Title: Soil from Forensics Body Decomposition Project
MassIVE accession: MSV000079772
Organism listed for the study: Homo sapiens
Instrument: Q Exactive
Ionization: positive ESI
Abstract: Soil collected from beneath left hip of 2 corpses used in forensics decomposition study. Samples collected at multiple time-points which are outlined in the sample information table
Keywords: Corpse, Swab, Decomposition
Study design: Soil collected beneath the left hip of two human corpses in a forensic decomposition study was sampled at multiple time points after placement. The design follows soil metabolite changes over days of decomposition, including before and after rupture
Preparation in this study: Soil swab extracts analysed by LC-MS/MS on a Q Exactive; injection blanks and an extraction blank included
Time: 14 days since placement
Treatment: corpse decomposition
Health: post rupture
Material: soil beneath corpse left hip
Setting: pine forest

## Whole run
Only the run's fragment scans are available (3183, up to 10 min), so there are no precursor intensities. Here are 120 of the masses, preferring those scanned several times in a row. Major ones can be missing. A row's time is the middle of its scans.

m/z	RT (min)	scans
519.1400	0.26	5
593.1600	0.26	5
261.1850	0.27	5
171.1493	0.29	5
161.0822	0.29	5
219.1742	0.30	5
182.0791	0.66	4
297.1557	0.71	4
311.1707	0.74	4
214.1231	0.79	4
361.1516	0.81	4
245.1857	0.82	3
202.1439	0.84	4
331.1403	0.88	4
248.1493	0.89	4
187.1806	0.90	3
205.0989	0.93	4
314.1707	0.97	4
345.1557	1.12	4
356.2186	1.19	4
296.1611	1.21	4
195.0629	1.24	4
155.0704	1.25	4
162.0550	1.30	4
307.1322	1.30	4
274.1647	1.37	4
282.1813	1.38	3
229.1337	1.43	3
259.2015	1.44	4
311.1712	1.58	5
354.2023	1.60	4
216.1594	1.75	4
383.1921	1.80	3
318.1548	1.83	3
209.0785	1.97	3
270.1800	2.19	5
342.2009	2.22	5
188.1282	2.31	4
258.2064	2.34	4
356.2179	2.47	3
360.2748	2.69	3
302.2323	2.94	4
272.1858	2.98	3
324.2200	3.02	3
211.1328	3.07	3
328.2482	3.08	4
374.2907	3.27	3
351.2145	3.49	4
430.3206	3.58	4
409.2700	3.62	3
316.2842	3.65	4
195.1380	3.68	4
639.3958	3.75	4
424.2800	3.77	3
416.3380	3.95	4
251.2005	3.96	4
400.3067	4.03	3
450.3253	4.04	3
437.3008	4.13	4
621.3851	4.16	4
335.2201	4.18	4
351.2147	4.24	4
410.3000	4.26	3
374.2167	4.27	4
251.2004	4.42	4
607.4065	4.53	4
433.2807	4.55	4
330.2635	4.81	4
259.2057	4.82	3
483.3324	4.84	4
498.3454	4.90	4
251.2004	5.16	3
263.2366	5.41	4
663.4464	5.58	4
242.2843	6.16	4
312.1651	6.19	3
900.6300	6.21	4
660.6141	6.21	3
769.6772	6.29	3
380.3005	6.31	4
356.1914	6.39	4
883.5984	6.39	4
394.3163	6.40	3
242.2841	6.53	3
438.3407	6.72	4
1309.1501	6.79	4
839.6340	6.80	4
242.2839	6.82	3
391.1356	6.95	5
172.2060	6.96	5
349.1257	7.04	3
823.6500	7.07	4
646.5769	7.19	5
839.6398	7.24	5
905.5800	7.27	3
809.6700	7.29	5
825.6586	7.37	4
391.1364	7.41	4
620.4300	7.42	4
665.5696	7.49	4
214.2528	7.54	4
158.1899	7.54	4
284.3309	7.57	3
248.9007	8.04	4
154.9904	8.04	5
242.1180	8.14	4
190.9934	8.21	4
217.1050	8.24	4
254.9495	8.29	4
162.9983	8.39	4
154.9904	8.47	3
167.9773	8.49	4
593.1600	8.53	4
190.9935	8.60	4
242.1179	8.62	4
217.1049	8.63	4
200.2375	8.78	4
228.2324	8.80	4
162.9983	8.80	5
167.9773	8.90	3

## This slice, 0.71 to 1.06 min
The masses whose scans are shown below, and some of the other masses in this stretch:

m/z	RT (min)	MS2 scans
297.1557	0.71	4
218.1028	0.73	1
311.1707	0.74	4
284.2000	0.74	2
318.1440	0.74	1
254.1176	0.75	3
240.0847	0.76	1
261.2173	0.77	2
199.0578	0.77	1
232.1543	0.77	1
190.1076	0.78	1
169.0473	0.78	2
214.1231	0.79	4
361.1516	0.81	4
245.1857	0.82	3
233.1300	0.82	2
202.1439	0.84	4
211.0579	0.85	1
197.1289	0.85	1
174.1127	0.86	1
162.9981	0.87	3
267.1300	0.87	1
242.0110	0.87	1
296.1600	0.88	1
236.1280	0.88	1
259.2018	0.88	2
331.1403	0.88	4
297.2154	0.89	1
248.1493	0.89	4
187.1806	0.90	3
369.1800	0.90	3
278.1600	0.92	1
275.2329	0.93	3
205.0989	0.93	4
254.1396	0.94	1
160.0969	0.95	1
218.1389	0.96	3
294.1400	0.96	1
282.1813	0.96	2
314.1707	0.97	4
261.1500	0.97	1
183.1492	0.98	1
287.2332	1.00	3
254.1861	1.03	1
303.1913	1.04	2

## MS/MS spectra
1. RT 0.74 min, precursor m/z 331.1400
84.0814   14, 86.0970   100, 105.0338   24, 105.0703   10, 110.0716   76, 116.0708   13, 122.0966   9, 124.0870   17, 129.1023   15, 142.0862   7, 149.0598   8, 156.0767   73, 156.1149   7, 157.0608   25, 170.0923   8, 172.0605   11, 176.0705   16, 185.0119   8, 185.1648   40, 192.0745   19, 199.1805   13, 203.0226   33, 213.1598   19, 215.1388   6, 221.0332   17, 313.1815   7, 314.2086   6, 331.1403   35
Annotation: [M+H]+ of C16H18N4O4; a weak lead is O=C(Cc1ccccc1)NCC(=O)NC(Cc1cnc[nH]1)C(=O)O or something close to it. Estimated probability 0.50. Likely class: Carboxylic acids and derivatives.
Peak formulas, by exact mass: m/z 331.1403 C16H19N4O4+ (precursor); m/z 176.0705 C10H10NO2+; m/z 172.0605 C7H10NO4+; m/z 170.0923 C7H12N3O2+; m/z 157.0608 C6H9N2O3+; m/z 156.0767 C6H10N3O2+; m/z 149.0598 C9H9O2+; m/z 142.0862 C7H12NO2+; m/z 129.1023 C6H13N2O+; m/z 124.0870 C6H10N3+; m/z 122.0966 C8H12N+; m/z 116.0708 C5H10NO2+; m/z 110.0716 C5H8N3+; m/z 105.0703 C8H9+; m/z 105.0338 C7H5O+; m/z 86.0970 C5H12N+; m/z 84.0814 C5H10N+
Structure candidates for C16H18N4O4 [M+H]+, most likely first: O=C(Cc1ccccc1)NCC(=O)NC(Cc1cnc[nH]1)C(=O)O, p=18%; O=C(CCNC(=O)c1ccccc1)NC(Cc1cnc[nH]1)C(=O)O, p=4%; something else, p=78%

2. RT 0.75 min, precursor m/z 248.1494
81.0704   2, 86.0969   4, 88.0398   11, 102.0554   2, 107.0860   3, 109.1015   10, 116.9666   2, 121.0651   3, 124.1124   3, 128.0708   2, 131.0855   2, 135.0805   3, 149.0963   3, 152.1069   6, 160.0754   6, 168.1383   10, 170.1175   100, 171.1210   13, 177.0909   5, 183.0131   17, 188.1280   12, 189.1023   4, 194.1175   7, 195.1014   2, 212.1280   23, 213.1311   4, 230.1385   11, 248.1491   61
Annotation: C11H22NO5+; most likely C11H21NO5 as [M+H]+. No structure assigned. Estimated probability 0.99. Likely class: Carboxylic acids and derivatives.
Peak formulas, by exact mass: m/z 248.1491 C11H22NO5+ (precursor); m/z 230.1385 C11H20NO4+ loss of H2O; m/z 212.1280 C11H18NO3+ loss of 2 H2O; m/z 194.1175 C11H16NO2+ loss of 3 H2O; m/z 188.1280 C9H18NO3+ loss of C2H4O2; m/z 177.0909 C11H13O2+; m/z 170.1175 C9H16NO2+ loss of C2H6O3; m/z 168.1383 C10H18NO+ loss of CH4O4; m/z 160.0754 C10H10NO+; m/z 152.1069 C9H14NO+; m/z 109.1015 C8H13+; m/z 88.0398 C3H6NO2+

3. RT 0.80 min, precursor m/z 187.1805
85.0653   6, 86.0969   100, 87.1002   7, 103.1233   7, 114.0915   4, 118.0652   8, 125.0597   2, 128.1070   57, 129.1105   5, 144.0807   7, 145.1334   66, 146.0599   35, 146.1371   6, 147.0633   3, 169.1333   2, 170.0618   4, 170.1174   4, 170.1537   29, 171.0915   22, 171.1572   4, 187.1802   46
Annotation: C10H23N2O+; most likely C10H22N2O as [M+H]+. No structure assigned. Estimated probability 0.95.
Peak formulas, by exact mass: m/z 187.1802 C10H23N2O+ (precursor); m/z 170.1537 C10H20NO+ loss of NH3; m/z 145.1334 C7H17N2O+ loss of C3H6; m/z 128.1070 C7H14NO+ loss of C3H9N; m/z 114.0915 C6H12NO+ loss of C4H11N; m/z 103.1233 C5H15N2+ loss of C5H8O; m/z 86.0969 C5H12N+; m/z 85.0653 C5H9O+

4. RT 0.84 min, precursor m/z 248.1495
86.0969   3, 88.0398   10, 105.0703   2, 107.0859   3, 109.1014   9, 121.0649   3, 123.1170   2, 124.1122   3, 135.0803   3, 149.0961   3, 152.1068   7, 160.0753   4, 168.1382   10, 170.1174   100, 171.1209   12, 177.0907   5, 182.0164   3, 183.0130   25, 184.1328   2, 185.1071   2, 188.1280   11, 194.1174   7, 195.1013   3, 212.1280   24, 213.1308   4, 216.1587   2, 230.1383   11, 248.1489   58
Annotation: C11H22NO5+; most likely C11H21NO5 as [M+H]+. No structure assigned. Estimated probability 0.98. Likely class: Carboxylic acids and derivatives.
Peak formulas, by exact mass: m/z 248.1489 C11H22NO5+ (precursor); m/z 230.1383 C11H20NO4+ loss of H2O; m/z 212.1280 C11H18NO3+ loss of 2 H2O; m/z 194.1174 C11H16NO2+ loss of 3 H2O; m/z 188.1280 C9H18NO3+ loss of C2H4O2; m/z 177.0907 C11H13O2+; m/z 170.1174 C9H16NO2+ loss of C2H6O3; m/z 168.1382 C10H18NO+ loss of CH4O4; m/z 160.0753 C10H10NO+; m/z 152.1068 C9H14NO+; m/z 109.1014 C8H13+; m/z 88.0398 C3H6NO2+

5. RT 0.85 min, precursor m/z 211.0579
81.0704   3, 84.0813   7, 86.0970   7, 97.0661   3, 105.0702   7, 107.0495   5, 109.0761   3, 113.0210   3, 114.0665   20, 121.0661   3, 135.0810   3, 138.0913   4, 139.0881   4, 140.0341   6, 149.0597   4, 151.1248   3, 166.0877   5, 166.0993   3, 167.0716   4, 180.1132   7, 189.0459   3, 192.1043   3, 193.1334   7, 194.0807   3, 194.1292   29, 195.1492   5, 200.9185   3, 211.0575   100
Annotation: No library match. No confident formula. Small ions: 140.0341 C6H6NO3+, 114.0665 C4H8N3O+, 81.0704 C6H9+.

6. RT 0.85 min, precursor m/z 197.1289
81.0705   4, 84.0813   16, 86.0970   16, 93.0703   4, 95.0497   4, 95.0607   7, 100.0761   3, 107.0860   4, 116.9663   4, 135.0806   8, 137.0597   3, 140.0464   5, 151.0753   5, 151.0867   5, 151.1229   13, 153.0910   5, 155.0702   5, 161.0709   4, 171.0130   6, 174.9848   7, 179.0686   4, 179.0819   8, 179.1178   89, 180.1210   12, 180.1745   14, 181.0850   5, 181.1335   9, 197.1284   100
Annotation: Tentative composition C10H17N2O2+. Estimated probability 0.83.
Peak formulas, by exact mass: m/z 197.1284 C10H17N2O2+ (precursor); m/z 179.1178 C10H15N2O+ loss of H2O; m/z 153.0910 C9H13O2+ loss of CH4N2; m/z 151.1229 C9H15N2+ loss of CH2O2; m/z 151.0867 C8H11N2O+ loss of C2H6O; m/z 151.0753 C9H11O2+ loss of CH6N2; m/z 135.0806 C9H11O+ loss of CH6N2O; m/z 107.0860 C8H11+ loss of C2H6N2O2; m/z 95.0607 C5H7N2+; m/z 95.0497 C6H7O+; m/z 93.0703 C7H9+; m/z 86.0970 C5H12N+; m/z 84.0813 C5H10N+; m/z 81.0705 C6H9+

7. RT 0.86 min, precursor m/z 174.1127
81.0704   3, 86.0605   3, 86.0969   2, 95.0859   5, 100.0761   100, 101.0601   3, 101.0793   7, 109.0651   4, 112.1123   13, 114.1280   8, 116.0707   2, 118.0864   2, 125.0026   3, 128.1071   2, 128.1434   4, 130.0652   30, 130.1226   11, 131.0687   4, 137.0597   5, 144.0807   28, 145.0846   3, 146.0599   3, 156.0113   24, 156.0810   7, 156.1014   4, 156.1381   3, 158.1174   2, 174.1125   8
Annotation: C8H16NO3+; most likely C8H15NO3 as [M+H]+. No structure assigned. Estimated probability 0.86.
Peak formulas, by exact mass: m/z 174.1125 C8H16NO3+ (precursor); m/z 156.1014 C8H14NO2+ loss of H2O; m/z 130.1226 C7H16NO+ loss of CO2; m/z 112.1123 C7H14N+ loss of CH2O3; m/z 109.0651 C7H9O+; m/z 100.0761 C5H10NO+ loss of C3H6O2; m/z 95.0859 C7H11+ loss of CH5NO3

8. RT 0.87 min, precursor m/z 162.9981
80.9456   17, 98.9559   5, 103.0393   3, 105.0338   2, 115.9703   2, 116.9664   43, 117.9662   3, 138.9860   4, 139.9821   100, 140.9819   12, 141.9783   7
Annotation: Likely inorganic or metal-containing ion. Estimated probability 0.80.

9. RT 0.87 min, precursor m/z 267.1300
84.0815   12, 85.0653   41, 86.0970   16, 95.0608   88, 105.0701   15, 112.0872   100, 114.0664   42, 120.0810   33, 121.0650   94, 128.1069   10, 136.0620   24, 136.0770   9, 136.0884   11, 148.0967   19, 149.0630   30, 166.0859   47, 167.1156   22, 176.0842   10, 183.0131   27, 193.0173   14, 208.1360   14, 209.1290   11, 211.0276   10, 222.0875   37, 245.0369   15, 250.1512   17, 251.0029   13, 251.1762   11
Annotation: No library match. Tentative formulas, best first: C8H19N4O6+, score 0.48. Small ions: 148.0967 C6H14NO3+, 136.0620 C5H6N5+, 114.0664 C4H8N3O+, 95.0608 C5H7N2+, 84.0815 C5H10N+. Often a marker: 136.0620 (protonated adenine); isomers are possible.

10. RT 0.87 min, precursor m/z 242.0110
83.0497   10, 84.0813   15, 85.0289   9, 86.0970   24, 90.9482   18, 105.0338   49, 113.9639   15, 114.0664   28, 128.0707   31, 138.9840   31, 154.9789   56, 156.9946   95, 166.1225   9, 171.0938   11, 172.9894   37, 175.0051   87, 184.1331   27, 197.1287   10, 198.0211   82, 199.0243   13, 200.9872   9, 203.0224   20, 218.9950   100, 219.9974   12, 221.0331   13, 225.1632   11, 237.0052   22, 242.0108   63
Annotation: Reads as iron adduct ion (FeC8H12NO4+). Estimated probability 0.91.

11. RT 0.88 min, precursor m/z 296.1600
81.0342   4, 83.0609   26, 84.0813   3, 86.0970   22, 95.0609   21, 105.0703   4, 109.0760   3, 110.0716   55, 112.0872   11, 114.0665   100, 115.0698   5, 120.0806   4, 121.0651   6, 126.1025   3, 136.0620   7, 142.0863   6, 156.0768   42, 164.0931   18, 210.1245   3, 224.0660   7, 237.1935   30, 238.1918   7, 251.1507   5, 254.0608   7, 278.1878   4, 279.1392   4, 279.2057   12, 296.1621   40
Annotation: Tentative composition C14H22N3O4+. The call may need more than this one scan. Estimated probability 0.67.
Peak formulas, by exact mass: m/z 296.1621 C14H22N3O4+ (precursor); m/z 224.0660 C9H10N3O4+ loss of C5H12; m/z 156.0768 C6H10N3O2+; m/z 142.0863 C7H12NO2+; m/z 121.0651 C8H9O+; m/z 114.0665 C4H8N3O+; m/z 112.0872 C5H10N3+; m/z 110.0716 C5H8N3+; m/z 95.0609 C5H7N2+; m/z 86.0970 C5H12N+; m/z 83.0609 C4H7N2+

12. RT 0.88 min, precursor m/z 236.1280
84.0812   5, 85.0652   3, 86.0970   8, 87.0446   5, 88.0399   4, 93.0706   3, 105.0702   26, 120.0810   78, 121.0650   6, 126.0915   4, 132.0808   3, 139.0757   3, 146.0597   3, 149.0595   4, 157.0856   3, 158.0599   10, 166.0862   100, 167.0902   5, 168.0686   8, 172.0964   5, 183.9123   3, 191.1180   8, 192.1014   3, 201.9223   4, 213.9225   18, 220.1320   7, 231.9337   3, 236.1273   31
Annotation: [M+H]+ of C13H17NO3; a weak lead is Phe-C4:0, CCCC(=O)NC(Cc1ccccc1)C(=O)O or something close to it. Estimated probability 0.53. Likely class: Carboxylic acids and derivatives.
Peak formulas, by exact mass: m/z 236.1273 C13H18NO3+ (precursor); m/z 172.0964 C8H14NO3+ loss of C5H4; m/z 166.0862 C9H12NO2+ loss of C4H6O; m/z 158.0599 C10H8NO+; m/z 121.0650 C8H9O+; m/z 120.0810 C8H10N+; m/z 105.0702 C8H9+; m/z 87.0446 C4H7O2+; m/z 86.0970 C5H12N+; m/z 84.0812 C5H10N+
Structure candidates for C13H17NO3 [M+H]+, most likely first: Phe-C4:0, CCCC(=O)NC(Cc1ccccc1)C(=O)O, p=23%; 2-(2-methylpropanoylamino)-3-phenylpropanoic acid, CC(C)C(=O)NC(Cc1ccccc1)C(=O)O, p=6%; something else, p=71%

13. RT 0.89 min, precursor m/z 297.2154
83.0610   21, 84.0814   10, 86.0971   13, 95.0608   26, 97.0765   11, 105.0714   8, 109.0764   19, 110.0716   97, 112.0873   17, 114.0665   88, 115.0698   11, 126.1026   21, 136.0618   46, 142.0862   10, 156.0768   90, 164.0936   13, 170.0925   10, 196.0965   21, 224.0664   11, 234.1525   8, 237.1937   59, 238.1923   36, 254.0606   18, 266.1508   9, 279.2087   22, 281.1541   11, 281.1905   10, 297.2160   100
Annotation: The ion is C14H30N2NaO3+. This ion alone may not settle the call.

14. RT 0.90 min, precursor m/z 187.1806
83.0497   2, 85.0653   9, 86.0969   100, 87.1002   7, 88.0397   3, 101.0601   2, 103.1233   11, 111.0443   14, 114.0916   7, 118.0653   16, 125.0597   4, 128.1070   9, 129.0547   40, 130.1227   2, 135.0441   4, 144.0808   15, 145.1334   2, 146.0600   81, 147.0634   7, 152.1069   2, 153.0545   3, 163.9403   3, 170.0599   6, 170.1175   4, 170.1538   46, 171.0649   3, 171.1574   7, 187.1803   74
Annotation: C10H23N2O+; most likely C10H22N2O as [M+H]+. No structure assigned.

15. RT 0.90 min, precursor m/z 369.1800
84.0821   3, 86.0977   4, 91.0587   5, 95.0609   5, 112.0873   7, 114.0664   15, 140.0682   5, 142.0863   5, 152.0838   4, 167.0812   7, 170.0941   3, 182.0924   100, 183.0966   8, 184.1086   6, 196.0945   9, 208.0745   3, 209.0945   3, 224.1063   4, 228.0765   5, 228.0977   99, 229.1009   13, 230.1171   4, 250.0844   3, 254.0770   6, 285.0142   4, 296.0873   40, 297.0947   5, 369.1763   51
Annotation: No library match. No confident formula. Small ions: 142.0863 C7H12NO2+, 114.0664 C4H8N3O+, 112.0873 C5H10N3+, 95.0609 C5H7N2+.

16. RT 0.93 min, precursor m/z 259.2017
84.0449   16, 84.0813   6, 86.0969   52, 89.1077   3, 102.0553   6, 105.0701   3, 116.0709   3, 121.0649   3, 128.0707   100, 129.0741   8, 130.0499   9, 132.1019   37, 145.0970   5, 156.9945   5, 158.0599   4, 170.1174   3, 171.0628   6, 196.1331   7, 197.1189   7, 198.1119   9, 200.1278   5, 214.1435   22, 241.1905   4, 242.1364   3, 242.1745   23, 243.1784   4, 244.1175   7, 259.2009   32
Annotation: Tentative composition C13H27N2O3+. Estimated probability 0.90.
Peak formulas, by exact mass: m/z 259.2009 C13H27N2O3+ (precursor); m/z 242.1745 C13H24NO3+ loss of NH3; m/z 214.1435 C11H20NO3+ loss of C2H7N; m/z 200.1278 C10H18NO3+ loss of C3H9N; m/z 196.1331 C11H18NO2+; m/z 145.0970 C6H13N2O2+; m/z 132.1019 C6H14NO2+; m/z 130.0499 C5H8NO3+; m/z 128.0707 C6H10NO2+; m/z 102.0553 C4H8NO2+; m/z 86.0969 C5H12N+; m/z 84.0813 C5H10N+; m/z 84.0449 C4H6NO+

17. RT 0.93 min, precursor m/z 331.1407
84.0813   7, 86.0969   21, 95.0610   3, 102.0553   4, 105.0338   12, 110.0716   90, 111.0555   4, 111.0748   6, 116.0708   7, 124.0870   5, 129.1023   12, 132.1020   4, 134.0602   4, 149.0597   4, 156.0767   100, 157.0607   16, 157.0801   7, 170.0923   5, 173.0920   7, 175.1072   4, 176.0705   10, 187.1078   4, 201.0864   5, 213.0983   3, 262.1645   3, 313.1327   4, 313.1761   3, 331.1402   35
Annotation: [M+H]+ of C16H18N4O4; a weak lead is O=C(Cc1ccccc1)NCC(=O)NC(Cc1cnc[nH]1)C(=O)O or something close to it. Estimated probability 0.51. Likely class: Carboxylic acids and derivatives.
Peak formulas, by exact mass: m/z 331.1402 C16H19N4O4+ (precursor); m/z 201.0864 C8H13N2O4+; m/z 176.0705 C10H10NO2+; m/z 173.0920 C7H13N2O3+; m/z 170.0923 C7H12N3O2+; m/z 157.0607 C6H9N2O3+; m/z 156.0767 C6H10N3O2+; m/z 149.0597 C9H9O2+; m/z 134.0602 C8H8NO+; m/z 129.1023 C6H13N2O+; m/z 124.0870 C6H10N3+; m/z 116.0708 C5H10NO2+; m/z 110.0716 C5H8N3+; m/z 105.0338 C7H5O+; m/z 102.0553 C4H8NO2+; m/z 86.0969 C5H12N+; m/z 84.0813 C5H10N+
Structure candidates for C16H18N4O4 [M+H]+, most likely first: O=C(Cc1ccccc1)NCC(=O)NC(Cc1cnc[nH]1)C(=O)O, p=19%; O=C(CCNC(=O)c1ccccc1)NC(Cc1cnc[nH]1)C(=O)O, p=4%; something else, p=77%

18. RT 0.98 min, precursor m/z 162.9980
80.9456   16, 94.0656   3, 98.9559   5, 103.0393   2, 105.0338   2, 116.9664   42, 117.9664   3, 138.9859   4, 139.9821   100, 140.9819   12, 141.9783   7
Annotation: Likely inorganic or metal-containing ion. Estimated probability 0.80.

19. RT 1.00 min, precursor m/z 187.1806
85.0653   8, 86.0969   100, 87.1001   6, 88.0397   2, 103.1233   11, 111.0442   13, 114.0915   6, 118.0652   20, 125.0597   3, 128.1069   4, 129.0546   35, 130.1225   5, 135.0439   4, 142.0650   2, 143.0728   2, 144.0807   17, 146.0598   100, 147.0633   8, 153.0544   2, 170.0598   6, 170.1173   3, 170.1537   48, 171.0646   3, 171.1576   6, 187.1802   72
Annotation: C10H23N2O+; most likely C10H22N2O as [M+H]+. No structure assigned.

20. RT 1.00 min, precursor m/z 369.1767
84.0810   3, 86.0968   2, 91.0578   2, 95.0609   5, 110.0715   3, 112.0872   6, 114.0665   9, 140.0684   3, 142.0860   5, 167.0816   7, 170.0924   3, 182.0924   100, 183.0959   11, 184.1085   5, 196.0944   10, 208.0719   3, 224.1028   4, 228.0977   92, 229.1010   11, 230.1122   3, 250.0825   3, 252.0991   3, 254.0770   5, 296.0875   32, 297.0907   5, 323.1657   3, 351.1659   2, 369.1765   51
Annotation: C16H25N4O6+; most likely C16H24N4O6 as [M+H]+. No structure assigned. Estimated probability 0.76.
Peak formulas, by exact mass: m/z 369.1765 C16H25N4O6+ (precursor); m/z 296.0875 C12H14N3O6+ loss of C4H11N; m/z 254.0770 C10H12N3O5+; m/z 228.0977 C9H14N3O4+; m/z 184.1085 C8H14N3O2+; m/z 182.0924 C8H12N3O2+; m/z 167.0816 C8H11N2O2+; m/z 142.0860 C7H12NO2+; m/z 114.0665 C4H8N3O+; m/z 112.0872 C5H10N3+; m/z 95.0609 C5H7N2+

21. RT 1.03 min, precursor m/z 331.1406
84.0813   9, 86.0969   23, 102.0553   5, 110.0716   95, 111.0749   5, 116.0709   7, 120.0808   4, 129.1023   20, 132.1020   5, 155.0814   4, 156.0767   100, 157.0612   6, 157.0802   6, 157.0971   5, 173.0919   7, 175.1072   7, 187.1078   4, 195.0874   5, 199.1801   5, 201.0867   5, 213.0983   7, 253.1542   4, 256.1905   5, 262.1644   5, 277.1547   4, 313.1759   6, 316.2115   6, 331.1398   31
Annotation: [M+H]+ of C16H18N4O4; a weak lead is O=C(Cc1ccccc1)NCC(=O)NC(Cc1cnc[nH]1)C(=O)O or something close to it. Estimated probability 0.50. Likely class: Carboxylic acids and derivatives.
Peak formulas, by exact mass: m/z 331.1398 C16H19N4O4+ (precursor); m/z 213.0983 C8H13N4O3+; m/z 201.0867 C8H13N2O4+; m/z 195.0874 C8H11N4O2+; m/z 187.1078 C8H15N2O3+; m/z 173.0919 C7H13N2O3+; m/z 157.0971 C7H13N2O2+; m/z 157.0612 C6H9N2O3+; m/z 156.0767 C6H10N3O2+; m/z 155.0814 C7H11N2O2+; m/z 132.1020 C6H14NO2+; m/z 129.1023 C6H13N2O+; m/z 120.0808 C8H10N+; m/z 116.0709 C5H10NO2+; m/z 110.0716 C5H8N3+; m/z 102.0553 C4H8NO2+; m/z 86.0969 C5H12N+; m/z 84.0813 C5H10N+
Structure candidates for C16H18N4O4 [M+H]+, most likely first: O=C(Cc1ccccc1)NCC(=O)NC(Cc1cnc[nH]1)C(=O)O, p=18%; O=C(CCNC(=O)c1ccccc1)NC(Cc1cnc[nH]1)C(=O)O, p=4%; something else, p=78%

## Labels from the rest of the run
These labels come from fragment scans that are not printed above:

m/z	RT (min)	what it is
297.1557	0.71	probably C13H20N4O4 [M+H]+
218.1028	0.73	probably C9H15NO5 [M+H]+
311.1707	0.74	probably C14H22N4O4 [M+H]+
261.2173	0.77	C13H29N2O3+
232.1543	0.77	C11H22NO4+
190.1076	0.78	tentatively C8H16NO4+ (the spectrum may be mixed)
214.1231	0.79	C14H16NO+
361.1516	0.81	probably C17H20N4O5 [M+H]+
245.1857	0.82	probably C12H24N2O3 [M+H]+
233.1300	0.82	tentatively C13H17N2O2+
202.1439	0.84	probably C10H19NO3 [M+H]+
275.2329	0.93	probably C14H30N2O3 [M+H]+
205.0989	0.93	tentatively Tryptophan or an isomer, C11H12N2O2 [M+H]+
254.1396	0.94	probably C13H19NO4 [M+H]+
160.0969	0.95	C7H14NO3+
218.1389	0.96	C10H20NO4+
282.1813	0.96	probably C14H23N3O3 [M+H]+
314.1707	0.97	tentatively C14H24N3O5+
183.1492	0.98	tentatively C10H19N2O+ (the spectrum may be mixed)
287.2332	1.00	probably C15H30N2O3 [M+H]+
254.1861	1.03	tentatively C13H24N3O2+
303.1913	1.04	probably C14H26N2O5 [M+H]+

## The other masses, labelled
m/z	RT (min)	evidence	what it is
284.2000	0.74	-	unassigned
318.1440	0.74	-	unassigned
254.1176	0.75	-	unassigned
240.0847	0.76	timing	probably [M+Na]+ of the molecule that gives 218.1028 (C9H15NO5)
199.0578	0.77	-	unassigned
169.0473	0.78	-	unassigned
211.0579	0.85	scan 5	unassigned
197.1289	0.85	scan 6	tentatively C10H17N2O2+
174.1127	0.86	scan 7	probably C8H15NO3 [M+H]+
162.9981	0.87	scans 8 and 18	probably an inorganic or metal-containing ion
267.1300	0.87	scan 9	unassigned
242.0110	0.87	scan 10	probably an iron adduct ion
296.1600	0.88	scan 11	tentatively C14H22N3O4+
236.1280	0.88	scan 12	tentatively Phe-C4:0 or an isomer, C13H17NO3 [M+H]+
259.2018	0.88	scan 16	tentatively C13H27N2O3+
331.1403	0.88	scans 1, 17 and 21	tentatively O=C(Cc1ccccc1)NCC(=O)NC(Cc1cnc[nH]1)C(=O)O or an isomer, C16H18N4O4 [M+H]+
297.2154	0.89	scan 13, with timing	probably [M+Na]+ of the molecule that gives 275.2329 (C14H30N2O3)
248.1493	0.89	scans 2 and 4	probably C11H21NO5 [M+H]+
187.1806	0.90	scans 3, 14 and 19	probably C10H22N2O [M+H]+
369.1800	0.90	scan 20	probably C16H24N4O6 [M+H]+
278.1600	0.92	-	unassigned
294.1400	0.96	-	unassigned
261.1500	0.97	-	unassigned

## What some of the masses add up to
- At 0.73 min, 2 masses probably come from one molecule, C9H15NO5: 218.1028 [M+H]+ and 240.0847 [M+Na]+.
- At 0.93 min, 2 masses probably come from one molecule, C14H30N2O3: 275.2329 [M+H]+ and 297.2154 [M+Na]+.